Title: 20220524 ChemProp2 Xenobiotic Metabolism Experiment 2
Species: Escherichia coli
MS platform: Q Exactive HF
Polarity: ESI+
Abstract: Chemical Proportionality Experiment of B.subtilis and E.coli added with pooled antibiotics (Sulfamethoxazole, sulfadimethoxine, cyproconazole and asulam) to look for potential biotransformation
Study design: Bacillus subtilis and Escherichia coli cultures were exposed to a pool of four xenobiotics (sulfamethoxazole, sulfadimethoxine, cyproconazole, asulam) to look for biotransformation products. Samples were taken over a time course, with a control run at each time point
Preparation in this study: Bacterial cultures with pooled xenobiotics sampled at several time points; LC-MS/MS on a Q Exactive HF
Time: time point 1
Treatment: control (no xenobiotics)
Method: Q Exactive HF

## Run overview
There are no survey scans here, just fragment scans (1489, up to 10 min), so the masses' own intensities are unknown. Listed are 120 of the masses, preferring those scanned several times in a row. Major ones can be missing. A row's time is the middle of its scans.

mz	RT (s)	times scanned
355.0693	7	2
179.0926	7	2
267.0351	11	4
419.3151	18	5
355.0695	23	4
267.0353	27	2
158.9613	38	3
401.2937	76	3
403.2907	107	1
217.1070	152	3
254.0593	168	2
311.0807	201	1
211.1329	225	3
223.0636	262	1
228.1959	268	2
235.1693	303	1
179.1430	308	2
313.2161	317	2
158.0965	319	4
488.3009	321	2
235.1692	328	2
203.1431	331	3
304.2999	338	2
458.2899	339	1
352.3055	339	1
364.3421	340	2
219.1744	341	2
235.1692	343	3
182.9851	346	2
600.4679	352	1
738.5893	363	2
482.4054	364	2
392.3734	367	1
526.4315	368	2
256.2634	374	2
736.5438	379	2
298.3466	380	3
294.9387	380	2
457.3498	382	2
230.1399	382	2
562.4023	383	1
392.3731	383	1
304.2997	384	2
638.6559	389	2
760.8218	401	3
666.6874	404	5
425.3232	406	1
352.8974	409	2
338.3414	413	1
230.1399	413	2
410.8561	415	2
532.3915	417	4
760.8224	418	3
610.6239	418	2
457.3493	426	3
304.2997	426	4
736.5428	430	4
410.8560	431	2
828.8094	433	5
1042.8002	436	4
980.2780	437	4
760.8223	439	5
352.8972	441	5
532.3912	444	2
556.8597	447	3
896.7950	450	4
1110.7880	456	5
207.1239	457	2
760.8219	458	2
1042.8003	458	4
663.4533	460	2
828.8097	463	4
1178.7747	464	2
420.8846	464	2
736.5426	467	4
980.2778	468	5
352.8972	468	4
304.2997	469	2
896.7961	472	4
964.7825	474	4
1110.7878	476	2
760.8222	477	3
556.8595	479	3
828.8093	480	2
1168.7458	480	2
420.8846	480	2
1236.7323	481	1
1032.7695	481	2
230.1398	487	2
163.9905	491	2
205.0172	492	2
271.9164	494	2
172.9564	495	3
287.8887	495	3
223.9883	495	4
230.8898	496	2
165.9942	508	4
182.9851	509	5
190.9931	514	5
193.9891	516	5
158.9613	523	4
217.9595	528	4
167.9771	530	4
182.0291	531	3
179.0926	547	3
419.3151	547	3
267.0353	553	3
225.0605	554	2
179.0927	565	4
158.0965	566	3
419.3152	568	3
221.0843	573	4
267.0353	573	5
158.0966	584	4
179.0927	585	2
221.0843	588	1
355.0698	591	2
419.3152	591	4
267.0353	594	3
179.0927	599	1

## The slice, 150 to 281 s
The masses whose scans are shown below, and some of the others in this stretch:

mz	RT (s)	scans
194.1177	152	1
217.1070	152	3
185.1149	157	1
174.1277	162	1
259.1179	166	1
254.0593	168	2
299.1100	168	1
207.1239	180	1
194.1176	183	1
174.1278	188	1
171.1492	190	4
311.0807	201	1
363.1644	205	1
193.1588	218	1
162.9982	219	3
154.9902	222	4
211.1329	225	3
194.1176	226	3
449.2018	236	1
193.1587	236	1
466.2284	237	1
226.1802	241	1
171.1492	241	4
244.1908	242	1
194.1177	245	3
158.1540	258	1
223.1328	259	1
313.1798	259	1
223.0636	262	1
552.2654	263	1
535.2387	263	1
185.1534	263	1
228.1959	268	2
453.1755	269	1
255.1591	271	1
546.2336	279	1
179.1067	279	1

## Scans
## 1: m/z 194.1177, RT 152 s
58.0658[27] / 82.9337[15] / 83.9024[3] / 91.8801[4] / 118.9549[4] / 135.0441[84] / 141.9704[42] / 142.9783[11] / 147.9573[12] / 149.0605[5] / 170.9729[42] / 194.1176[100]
The ion is C11H16NO2+. A better scan would help confirm this.

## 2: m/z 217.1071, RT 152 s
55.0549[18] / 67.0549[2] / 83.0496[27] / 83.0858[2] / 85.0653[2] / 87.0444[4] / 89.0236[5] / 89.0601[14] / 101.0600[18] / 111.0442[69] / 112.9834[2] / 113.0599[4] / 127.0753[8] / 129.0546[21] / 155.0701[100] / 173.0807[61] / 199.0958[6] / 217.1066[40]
Tentatively Lactone G (AA-DEG), O=C1CCCCC(=O)OCCOCCO1 (C10H16O5, [M+H]+). (p = 0.62).
Chance of each structure for C10H16O5 [M+H]+:
  Lactone G (AA-DEG), O=C1CCCCC(=O)OCCOCCO1 (62%)
  something else (38%)
Assigned peaks:
  m/z 55.0549 C4H7+
  m/z 83.0496 C5H7O+
  m/z 89.0236 C3H5O3+
  m/z 89.0601 C4H9O2+
  m/z 101.0600 C5H9O2+
  m/z 111.0442 C6H7O2+
  m/z 127.0753 C7H11O2+ (loss of C3H6O3)
  m/z 129.0546 C6H9O3+ (loss of C4H8O2)
  m/z 155.0701 C8H11O3+ (loss of C2H6O2)
  m/z 173.0807 C8H13O4+ (loss of C2H4O)
  m/z 199.0958 C10H15O4+ (loss of H2O)
  m/z 217.1066 precursor

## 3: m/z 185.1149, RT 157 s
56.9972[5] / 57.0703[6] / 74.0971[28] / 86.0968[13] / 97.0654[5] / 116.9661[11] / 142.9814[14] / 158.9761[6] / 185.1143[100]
Fragments with one fitting formula: 57.0703 C4H9+.

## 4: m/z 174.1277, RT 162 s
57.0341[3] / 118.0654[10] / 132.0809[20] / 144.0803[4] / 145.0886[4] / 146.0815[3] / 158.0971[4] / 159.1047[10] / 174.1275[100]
[M+H]+ of C12H15N, probably 2,2,4-Trimethyl-1,2-dihydroquinoline, CC1=CC(C)(C)Nc2ccccc21. (p = 0.70).
Chance of each structure for C12H15N [M+H]+:
  2,2,4-Trimethyl-1,2-dihydroquinoline, CC1=CC(C)(C)Nc2ccccc21 (70%)
  something else (30%)
Assigned peaks:
  m/z 118.0654 C8H8N+ (loss of C4H8)
  m/z 132.0809 C9H10N+ (loss of C3H6)
  m/z 144.0803 C10H10N+ (loss of C2H6)
  m/z 145.0886 C10H11N+•
  m/z 158.0971 C11H12N+ (loss of CH4)
  m/z 159.1047 C11H13N+•
  m/z 174.1275 precursor

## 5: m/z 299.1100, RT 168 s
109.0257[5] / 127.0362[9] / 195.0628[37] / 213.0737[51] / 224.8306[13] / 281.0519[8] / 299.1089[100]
Tentatively 3R-[3R-(3R-Hydroxybutyryloxy)-butyryloxy)buteric acid, CC(O)CC(=O)OC(C)CC(=O)OC(C)CC(=O)O (C12H20O7, [M+Na]+). (p = 0.70).
Chance of each structure for C12H20O7 [M+Na]+:
  3R-[3R-(3R-Hydroxybutyryloxy)-butyryloxy)buteric acid, CC(O)CC(=O)OC(C)CC(=O)OC(C)CC(=O)O (70%)
  something else (30%)
Assigned peaks:
  m/z 109.0257 C4H6NaO2+
  m/z 127.0362 C4H8NaO3+
  m/z 195.0628 C8H12NaO4+
  m/z 213.0737 C8H14NaO5+ (loss of C4H6O2)
  m/z 299.1089 precursor

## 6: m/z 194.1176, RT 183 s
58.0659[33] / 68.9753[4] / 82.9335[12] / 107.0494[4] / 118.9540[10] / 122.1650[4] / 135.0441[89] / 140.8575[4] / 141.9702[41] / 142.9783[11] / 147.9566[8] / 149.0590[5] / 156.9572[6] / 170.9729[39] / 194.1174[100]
Likely formula C11H15NO2 ([M+H]+, ion C11H16NO2+). A better scan would help confirm this. (p = 0.92).
Chance of each structure for C11H15NO2 [M+H]+:
  2-phenyl-2-(propylamino)acetic acid, CCCNC(C(=O)O)c1ccccc1 (32%)
  something else (68%)
Assigned peaks:
  m/z 58.0659 C3H8N+
  m/z 107.0494 C7H7O+ (loss of C4H9NO)
  m/z 135.0441 C8H7O2+ (loss of C3H9N)
  m/z 149.0590 C9H9O2+ (loss of C2H7N)
  m/z 194.1174 precursor

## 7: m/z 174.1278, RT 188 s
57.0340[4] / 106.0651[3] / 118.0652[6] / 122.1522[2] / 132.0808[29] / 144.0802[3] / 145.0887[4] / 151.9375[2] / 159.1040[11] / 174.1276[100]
[M+H]+ of C12H15N, probably 2,2,4-Trimethyl-1,2-dihydroquinoline, CC1=CC(C)(C)Nc2ccccc21. (p = 0.74).
Chance of each structure for C12H15N [M+H]+:
  2,2,4-Trimethyl-1,2-dihydroquinoline, CC1=CC(C)(C)Nc2ccccc21 (74%)
  something else (26%)
Assigned peaks:
  m/z 106.0651 C7H8N+ (loss of C5H8)
  m/z 118.0652 C8H8N+ (loss of C4H8)
  m/z 132.0808 C9H10N+ (loss of C3H6)
  m/z 144.0802 C10H10N+ (loss of C2H6)
  m/z 145.0887 C10H11N+•
  m/z 159.1040 C11H13N+•
  m/z 174.1276 precursor

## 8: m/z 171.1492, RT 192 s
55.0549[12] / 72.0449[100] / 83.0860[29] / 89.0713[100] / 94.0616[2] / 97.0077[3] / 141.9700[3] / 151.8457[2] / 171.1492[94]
Likely formula C9H18N2O ([M+H]+, ion C9H19N2O+). (p = 0.90).
Chance of each structure for C9H18N2O [M+H]+:
  3-Cyclohexyl-1,1-dimethylurea, CN(C)C(=O)NC1CCCCC1 (28%)
  something else (72%)
Assigned peaks:
  m/z 55.0549 C4H7+
  m/z 72.0449 C3H6NO+ (loss of C6H13N)
  m/z 83.0860 C6H11+ (loss of C3H8N2O)
  m/z 89.0713 C3H9N2O+ (loss of C6H10)
  m/z 171.1492 precursor

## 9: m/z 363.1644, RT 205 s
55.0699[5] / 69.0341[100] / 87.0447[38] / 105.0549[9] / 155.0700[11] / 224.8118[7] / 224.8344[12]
Tentatively CC(O)CC(=O)OC(C)CC(=O)OC(C)CC(=O)OC(C)CC(=O)O (C16H26O9, [M+H]+). (p = 0.55). Class: Carboxylic acids and derivatives.
Chance of each structure for C16H26O9 [M+H]+:
  CC(O)CC(=O)OC(C)CC(=O)OC(C)CC(=O)OC(C)CC(=O)O (55%)
  something else (45%)
Assigned peaks:
  m/z 69.0341 C4H5O+
  m/z 87.0447 C4H7O2+
  m/z 105.0549 C4H9O3+
  m/z 155.0700 C8H11O3+

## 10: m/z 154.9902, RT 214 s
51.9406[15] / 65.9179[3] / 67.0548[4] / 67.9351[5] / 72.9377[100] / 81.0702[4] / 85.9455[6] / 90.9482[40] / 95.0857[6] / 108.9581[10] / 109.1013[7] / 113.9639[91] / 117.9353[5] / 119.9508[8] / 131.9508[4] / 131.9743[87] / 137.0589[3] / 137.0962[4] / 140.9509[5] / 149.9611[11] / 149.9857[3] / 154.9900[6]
Reads as inorganic or metal-containing ion. (p = 0.80)

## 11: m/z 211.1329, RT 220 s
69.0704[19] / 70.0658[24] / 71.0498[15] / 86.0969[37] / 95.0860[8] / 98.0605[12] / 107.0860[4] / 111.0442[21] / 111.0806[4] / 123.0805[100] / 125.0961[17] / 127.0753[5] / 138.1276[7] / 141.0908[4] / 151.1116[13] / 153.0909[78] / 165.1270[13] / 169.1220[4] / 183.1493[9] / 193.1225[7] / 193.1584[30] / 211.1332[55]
Neutral losses: CH2O2 to 165.1270, C2H4O2 to 151.1116. Fragments with one fitting formula: 151.1116 C10H15O+, 138.1276 C9H16N+, 125.0961 C8H13O+, 123.0805 C8H11O+, 111.0442 C6H7O2+, 95.0860 C7H11+, 86.0969 C5H12N+, 69.0704 C5H9+.

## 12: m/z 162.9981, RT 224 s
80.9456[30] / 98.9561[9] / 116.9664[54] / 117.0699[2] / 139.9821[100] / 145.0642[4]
Reads as inorganic or metal-containing ion. (p = 0.80)

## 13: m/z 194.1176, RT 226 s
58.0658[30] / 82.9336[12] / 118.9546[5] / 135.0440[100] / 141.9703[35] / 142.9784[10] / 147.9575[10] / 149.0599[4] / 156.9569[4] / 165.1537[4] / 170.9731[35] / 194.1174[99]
The ion is C11H16NO2+. A better scan would help confirm this. (p = 0.98).
Assigned peaks:
  m/z 58.0658 C3H8N+
  m/z 135.0440 C8H7O2+ (loss of C3H9N)
  m/z 194.1174 precursor

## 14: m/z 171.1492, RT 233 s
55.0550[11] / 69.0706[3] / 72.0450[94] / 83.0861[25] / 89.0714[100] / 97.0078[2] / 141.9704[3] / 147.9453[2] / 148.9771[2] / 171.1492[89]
Likely formula C9H18N2O ([M+H]+, ion C9H19N2O+). (p = 0.90).
Chance of each structure for C9H18N2O [M+H]+:
  3-Cyclohexyl-1,1-dimethylurea, CN(C)C(=O)NC1CCCCC1 (28%)
  something else (72%)
Assigned peaks:
  m/z 55.0550 C4H7+
  m/z 72.0450 C3H6NO+ (loss of C6H13N)
  m/z 83.0861 C6H11+ (loss of C3H8N2O)
  m/z 89.0714 C3H9N2O+ (loss of C6H10)
  m/z 171.1492 precursor

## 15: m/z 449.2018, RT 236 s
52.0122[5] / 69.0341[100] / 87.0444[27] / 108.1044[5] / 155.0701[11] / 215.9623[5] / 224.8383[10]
[M+H]+ of C20H32O11, probably CC(O)CC(=O)OC(C)CC(=O)OC(C)CC(=O)OC(C)CC(=O)OC(C)CC(=O)O. (p = 0.75).
Chance of each structure for C20H32O11 [M+H]+:
  CC(O)CC(=O)OC(C)CC(=O)OC(C)CC(=O)OC(C)CC(=O)OC(C)CC(=O)O (75%)
  something else (25%)
Assigned peaks:
  m/z 69.0341 C4H5O+
  m/z 87.0444 C4H7O2+
  m/z 155.0701 C8H11O3+

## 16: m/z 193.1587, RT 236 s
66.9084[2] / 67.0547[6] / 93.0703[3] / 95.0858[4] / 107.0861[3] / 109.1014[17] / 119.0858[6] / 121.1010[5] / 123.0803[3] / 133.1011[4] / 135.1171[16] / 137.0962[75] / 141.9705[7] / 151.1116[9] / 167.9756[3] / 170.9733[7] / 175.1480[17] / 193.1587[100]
Likely formula C13H20O ([M+H]+, ion C13H21O+). (p = 0.80).
Chance of each structure for C13H20O [M+H]+:
  Ionone, CC(=O)C=CC1C(C)=CCCC1(C)C (42%)
  3,5,5-trimethyl-6-(2-methylprop-1-enyl)cyclohex-3-en-1-one, CC(C)=CC1C(=O)CC(C)=CC1(C)C (4%)
  something else (54%)
Assigned peaks:
  m/z 67.0547 C5H7+
  m/z 93.0703 C7H9+
  m/z 95.0858 C7H11+ (loss of C6H10O)
  m/z 109.1014 C8H13+ (loss of C5H8O)
  m/z 119.0858 C9H11+ (loss of C4H10O)
  m/z 121.1010 C9H13+ (loss of C4H8O)
  m/z 133.1011 C10H13+ (loss of C3H8O)
  m/z 135.1171 C10H15+ (loss of C3H6O)
  m/z 137.0962 C9H13O+ (loss of C4H8)
  m/z 151.1116 C10H15O+ (loss of C3H6)
  m/z 175.1480 C13H19+ (loss of H2O)
  m/z 193.1587 precursor

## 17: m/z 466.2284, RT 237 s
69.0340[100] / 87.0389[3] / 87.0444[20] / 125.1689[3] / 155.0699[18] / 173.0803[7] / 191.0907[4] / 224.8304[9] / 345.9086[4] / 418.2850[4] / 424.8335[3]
Comes out with scan 15, and together they fit one molecule, C20H32O11, as [M+H]+ there and [M+NH4]+ here. Tentatively CC(O)CC(=O)OC(C)CC(=O)OC(C)CC(=O)OC(C)CC(=O)OC(C)CC(=O)O (C20H32O11, [M+NH4]+). (p = 0.65). Class: Carboxylic acids and derivatives.
Chance of each structure for C20H32O11 [M+NH4]+:
  CC(O)CC(=O)OC(C)CC(=O)OC(C)CC(=O)OC(C)CC(=O)OC(C)CC(=O)O (65%)
  something else (35%)
Assigned peaks:
  m/z 69.0340 C4H5O+
  m/z 87.0444 C4H7O2+
  m/z 155.0699 C8H11O3+
  m/z 173.0803 C8H13O4+

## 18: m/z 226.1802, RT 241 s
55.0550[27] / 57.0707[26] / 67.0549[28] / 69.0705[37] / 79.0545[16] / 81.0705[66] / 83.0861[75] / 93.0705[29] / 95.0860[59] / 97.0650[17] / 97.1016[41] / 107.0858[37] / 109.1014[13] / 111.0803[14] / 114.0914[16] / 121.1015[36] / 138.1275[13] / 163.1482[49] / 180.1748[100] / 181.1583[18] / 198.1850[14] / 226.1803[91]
The ion is C13H24NO2+. (p = 1.00).
Chance of each structure:
  13-amino-13-oxotridecanoic acid, NC(=O)CCCCCCCCCCCC(=O)O as [M+H-H2O]+ (in silico) (9%)
  azacyclotetradecane-2,14-dione, O=C1CCCCCCCCCCCC(=O)N1 as [M+H]+ (3%)
  12-(methylamino)-12-oxododecanoic acid, CNC(=O)CCCCCCCCCCC(=O)O as [M+H-H2O]+ (3%)
  something else (85%)
Assigned peaks:
  m/z 55.0550 C4H7+
  m/z 57.0707 C4H9+
  m/z 67.0549 C5H7+
  m/z 69.0705 C5H9+
  m/z 79.0545 C6H7+
  m/z 81.0705 C6H9+
  m/z 83.0861 C6H11+
  m/z 93.0705 C7H9+
  m/z 95.0860 C7H11+
  m/z 97.0650 C6H9O+
  m/z 97.1016 C7H13+
  m/z 107.0858 C8H11+
  m/z 109.1014 C8H13+
  m/z 111.0803 C7H11O+
  m/z 114.0914 C6H12NO+
  m/z 121.1015 C9H13+
  m/z 138.1275 C9H16N+ (loss of C4H8O2)
  m/z 163.1482 C12H19+ (loss of CH5NO2)
  m/z 180.1748 C12H22N+ (loss of CH2O2)
  m/z 181.1583 C12H21O+ (loss of CH3NO)
  m/z 198.1850 C12H24NO+ (loss of CO)
  m/z 226.1803 precursor

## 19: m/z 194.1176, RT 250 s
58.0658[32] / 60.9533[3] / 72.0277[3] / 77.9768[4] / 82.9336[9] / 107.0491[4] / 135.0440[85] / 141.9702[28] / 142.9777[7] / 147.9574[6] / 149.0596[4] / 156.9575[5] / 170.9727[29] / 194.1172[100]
The ion is C11H16NO2+. A better scan would help confirm this. (p = 0.98).
Assigned peaks:
  m/z 58.0658 C3H8N+
  m/z 107.0491 C7H7O+ (loss of C4H9NO)
  m/z 135.0440 C8H7O2+ (loss of C3H9N)
  m/z 149.0596 C9H9O2+ (loss of C2H7N)
  m/z 194.1172 precursor

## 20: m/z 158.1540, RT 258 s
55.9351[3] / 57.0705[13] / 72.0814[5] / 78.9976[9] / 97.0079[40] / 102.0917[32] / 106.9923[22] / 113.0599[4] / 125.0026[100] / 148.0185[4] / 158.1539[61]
Likely formula C9H19NO ([M+H]+, ion C9H20NO+).

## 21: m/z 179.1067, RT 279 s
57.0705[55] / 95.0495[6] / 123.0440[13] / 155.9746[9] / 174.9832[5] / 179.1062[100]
Likely formula C11H14O2 ([M+H]+, ion C11H15O2+). (p = 0.97).
Chance of each structure for C11H14O2 [M+H]+:
  4-tert-Butylbenzoic acid, CC(C)(C)c1ccc(C(=O)O)cc1 (32%)
  5-tert-butyl-2-hydroxybenzaldehyde, CC(C)(C)c1ccc(O)c(C=O)c1 (4%)
  something else (64%)
Assigned peaks:
  m/z 57.0705 C4H9+
  m/z 95.0495 C6H7O+ (loss of C5H8O)
  m/z 123.0440 C7H7O2+ (loss of C4H8)
  m/z 179.1062 precursor

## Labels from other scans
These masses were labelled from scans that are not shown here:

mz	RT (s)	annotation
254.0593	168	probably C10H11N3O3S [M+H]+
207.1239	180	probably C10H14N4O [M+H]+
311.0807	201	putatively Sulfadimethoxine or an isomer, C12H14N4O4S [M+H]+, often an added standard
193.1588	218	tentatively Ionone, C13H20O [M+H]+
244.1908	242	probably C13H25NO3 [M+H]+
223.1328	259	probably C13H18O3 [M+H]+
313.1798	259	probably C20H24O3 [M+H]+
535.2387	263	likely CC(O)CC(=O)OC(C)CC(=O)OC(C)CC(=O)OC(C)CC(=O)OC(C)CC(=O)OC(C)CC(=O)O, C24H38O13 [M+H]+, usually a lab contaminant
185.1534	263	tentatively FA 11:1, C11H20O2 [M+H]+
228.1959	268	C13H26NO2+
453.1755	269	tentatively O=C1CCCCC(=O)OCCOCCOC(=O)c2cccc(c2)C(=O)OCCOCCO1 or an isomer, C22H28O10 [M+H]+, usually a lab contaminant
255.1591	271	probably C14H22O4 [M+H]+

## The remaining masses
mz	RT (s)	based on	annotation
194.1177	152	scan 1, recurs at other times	probably C11H16NO2+ (perhaps background, or a peak's tail)
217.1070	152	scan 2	tentatively Lactone G (AA-DEG), C10H16O5 [M+H]+, usually a lab contaminant
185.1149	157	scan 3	unassigned
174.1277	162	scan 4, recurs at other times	likely 2,2,4-Trimethyl-1,2-dihydroquinoline, C12H15N [M+H]+, usually a lab contaminant (perhaps background, or a peak's tail)
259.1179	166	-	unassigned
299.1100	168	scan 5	tentatively 3R-[3R-(3R-Hydroxybutyryloxy)-butyryloxy)buteric acid, C12H20O7 [M+Na]+
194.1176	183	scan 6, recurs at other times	probably C11H15NO2 [M+H]+ (perhaps background, or a peak's tail)
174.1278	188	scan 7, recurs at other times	likely 2,2,4-Trimethyl-1,2-dihydroquinoline, C12H15N [M+H]+, usually a lab contaminant (perhaps background, or a peak's tail)
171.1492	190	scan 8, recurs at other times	probably C9H18N2O [M+H]+ (perhaps background, or a peak's tail)
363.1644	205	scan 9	tentatively CC(O)CC(=O)OC(C)CC(=O)OC(C)CC(=O)OC(C)CC(=O)O, C16H26O9 [M+H]+
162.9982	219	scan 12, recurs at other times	probably an inorganic or metal-containing ion (perhaps background, or a peak's tail)
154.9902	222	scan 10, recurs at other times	probably an inorganic or metal-containing ion (perhaps background, or a peak's tail)
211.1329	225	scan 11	unassigned
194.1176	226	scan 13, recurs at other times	probably C11H16NO2+ (perhaps background, or a peak's tail)
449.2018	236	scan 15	likely CC(O)CC(=O)OC(C)CC(=O)OC(C)CC(=O)OC(C)CC(=O)OC(C)CC(=O)O, C20H32O11 [M+H]+
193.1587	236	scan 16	probably C13H20O [M+H]+
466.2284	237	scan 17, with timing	probably [M+NH4]+ of the molecule that gives 449.2018 (C20H32O11)
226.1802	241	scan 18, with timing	probably [M+H-H2O]+ of the molecule that gives 244.1908 (C13H25NO3)
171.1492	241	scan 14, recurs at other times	probably C9H18N2O [M+H]+ (perhaps background, or a peak's tail)
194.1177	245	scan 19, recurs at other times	probably C11H16NO2+ (perhaps background, or a peak's tail)
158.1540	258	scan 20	probably C9H19NO [M+H]+
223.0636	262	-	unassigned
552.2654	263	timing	probably [M+NH4]+ of the molecule that gives 535.2387 (C24H38O13), usually a lab contaminant
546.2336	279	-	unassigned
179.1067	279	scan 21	probably C11H14O2 [M+H]+

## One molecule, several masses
- At 236 s, 2 masses probably come from one molecule, likely CC(O)CC(=O)OC(C)CC(=O)OC(C)CC(=O)OC(C)CC(=O)OC(C)CC(=O)O (C20H32O11): 449.2018 [M+H]+ and 466.2284 [M+NH4]+.
- At 242 s, 2 masses probably come from one molecule, C13H25NO3: 244.1908 [M+H]+ and 226.1802 [M+H-H2O]+.
- At 263 s, 2 masses probably come from one molecule, likely CC(O)CC(=O)OC(C)CC(=O)OC(C)CC(=O)OC(C)CC(=O)OC(C)CC(=O)OC(C)CC(=O)O (C24H38O13), usually a lab contaminant: 535.2387 [M+H]+ and 552.2654 [M+NH4]+.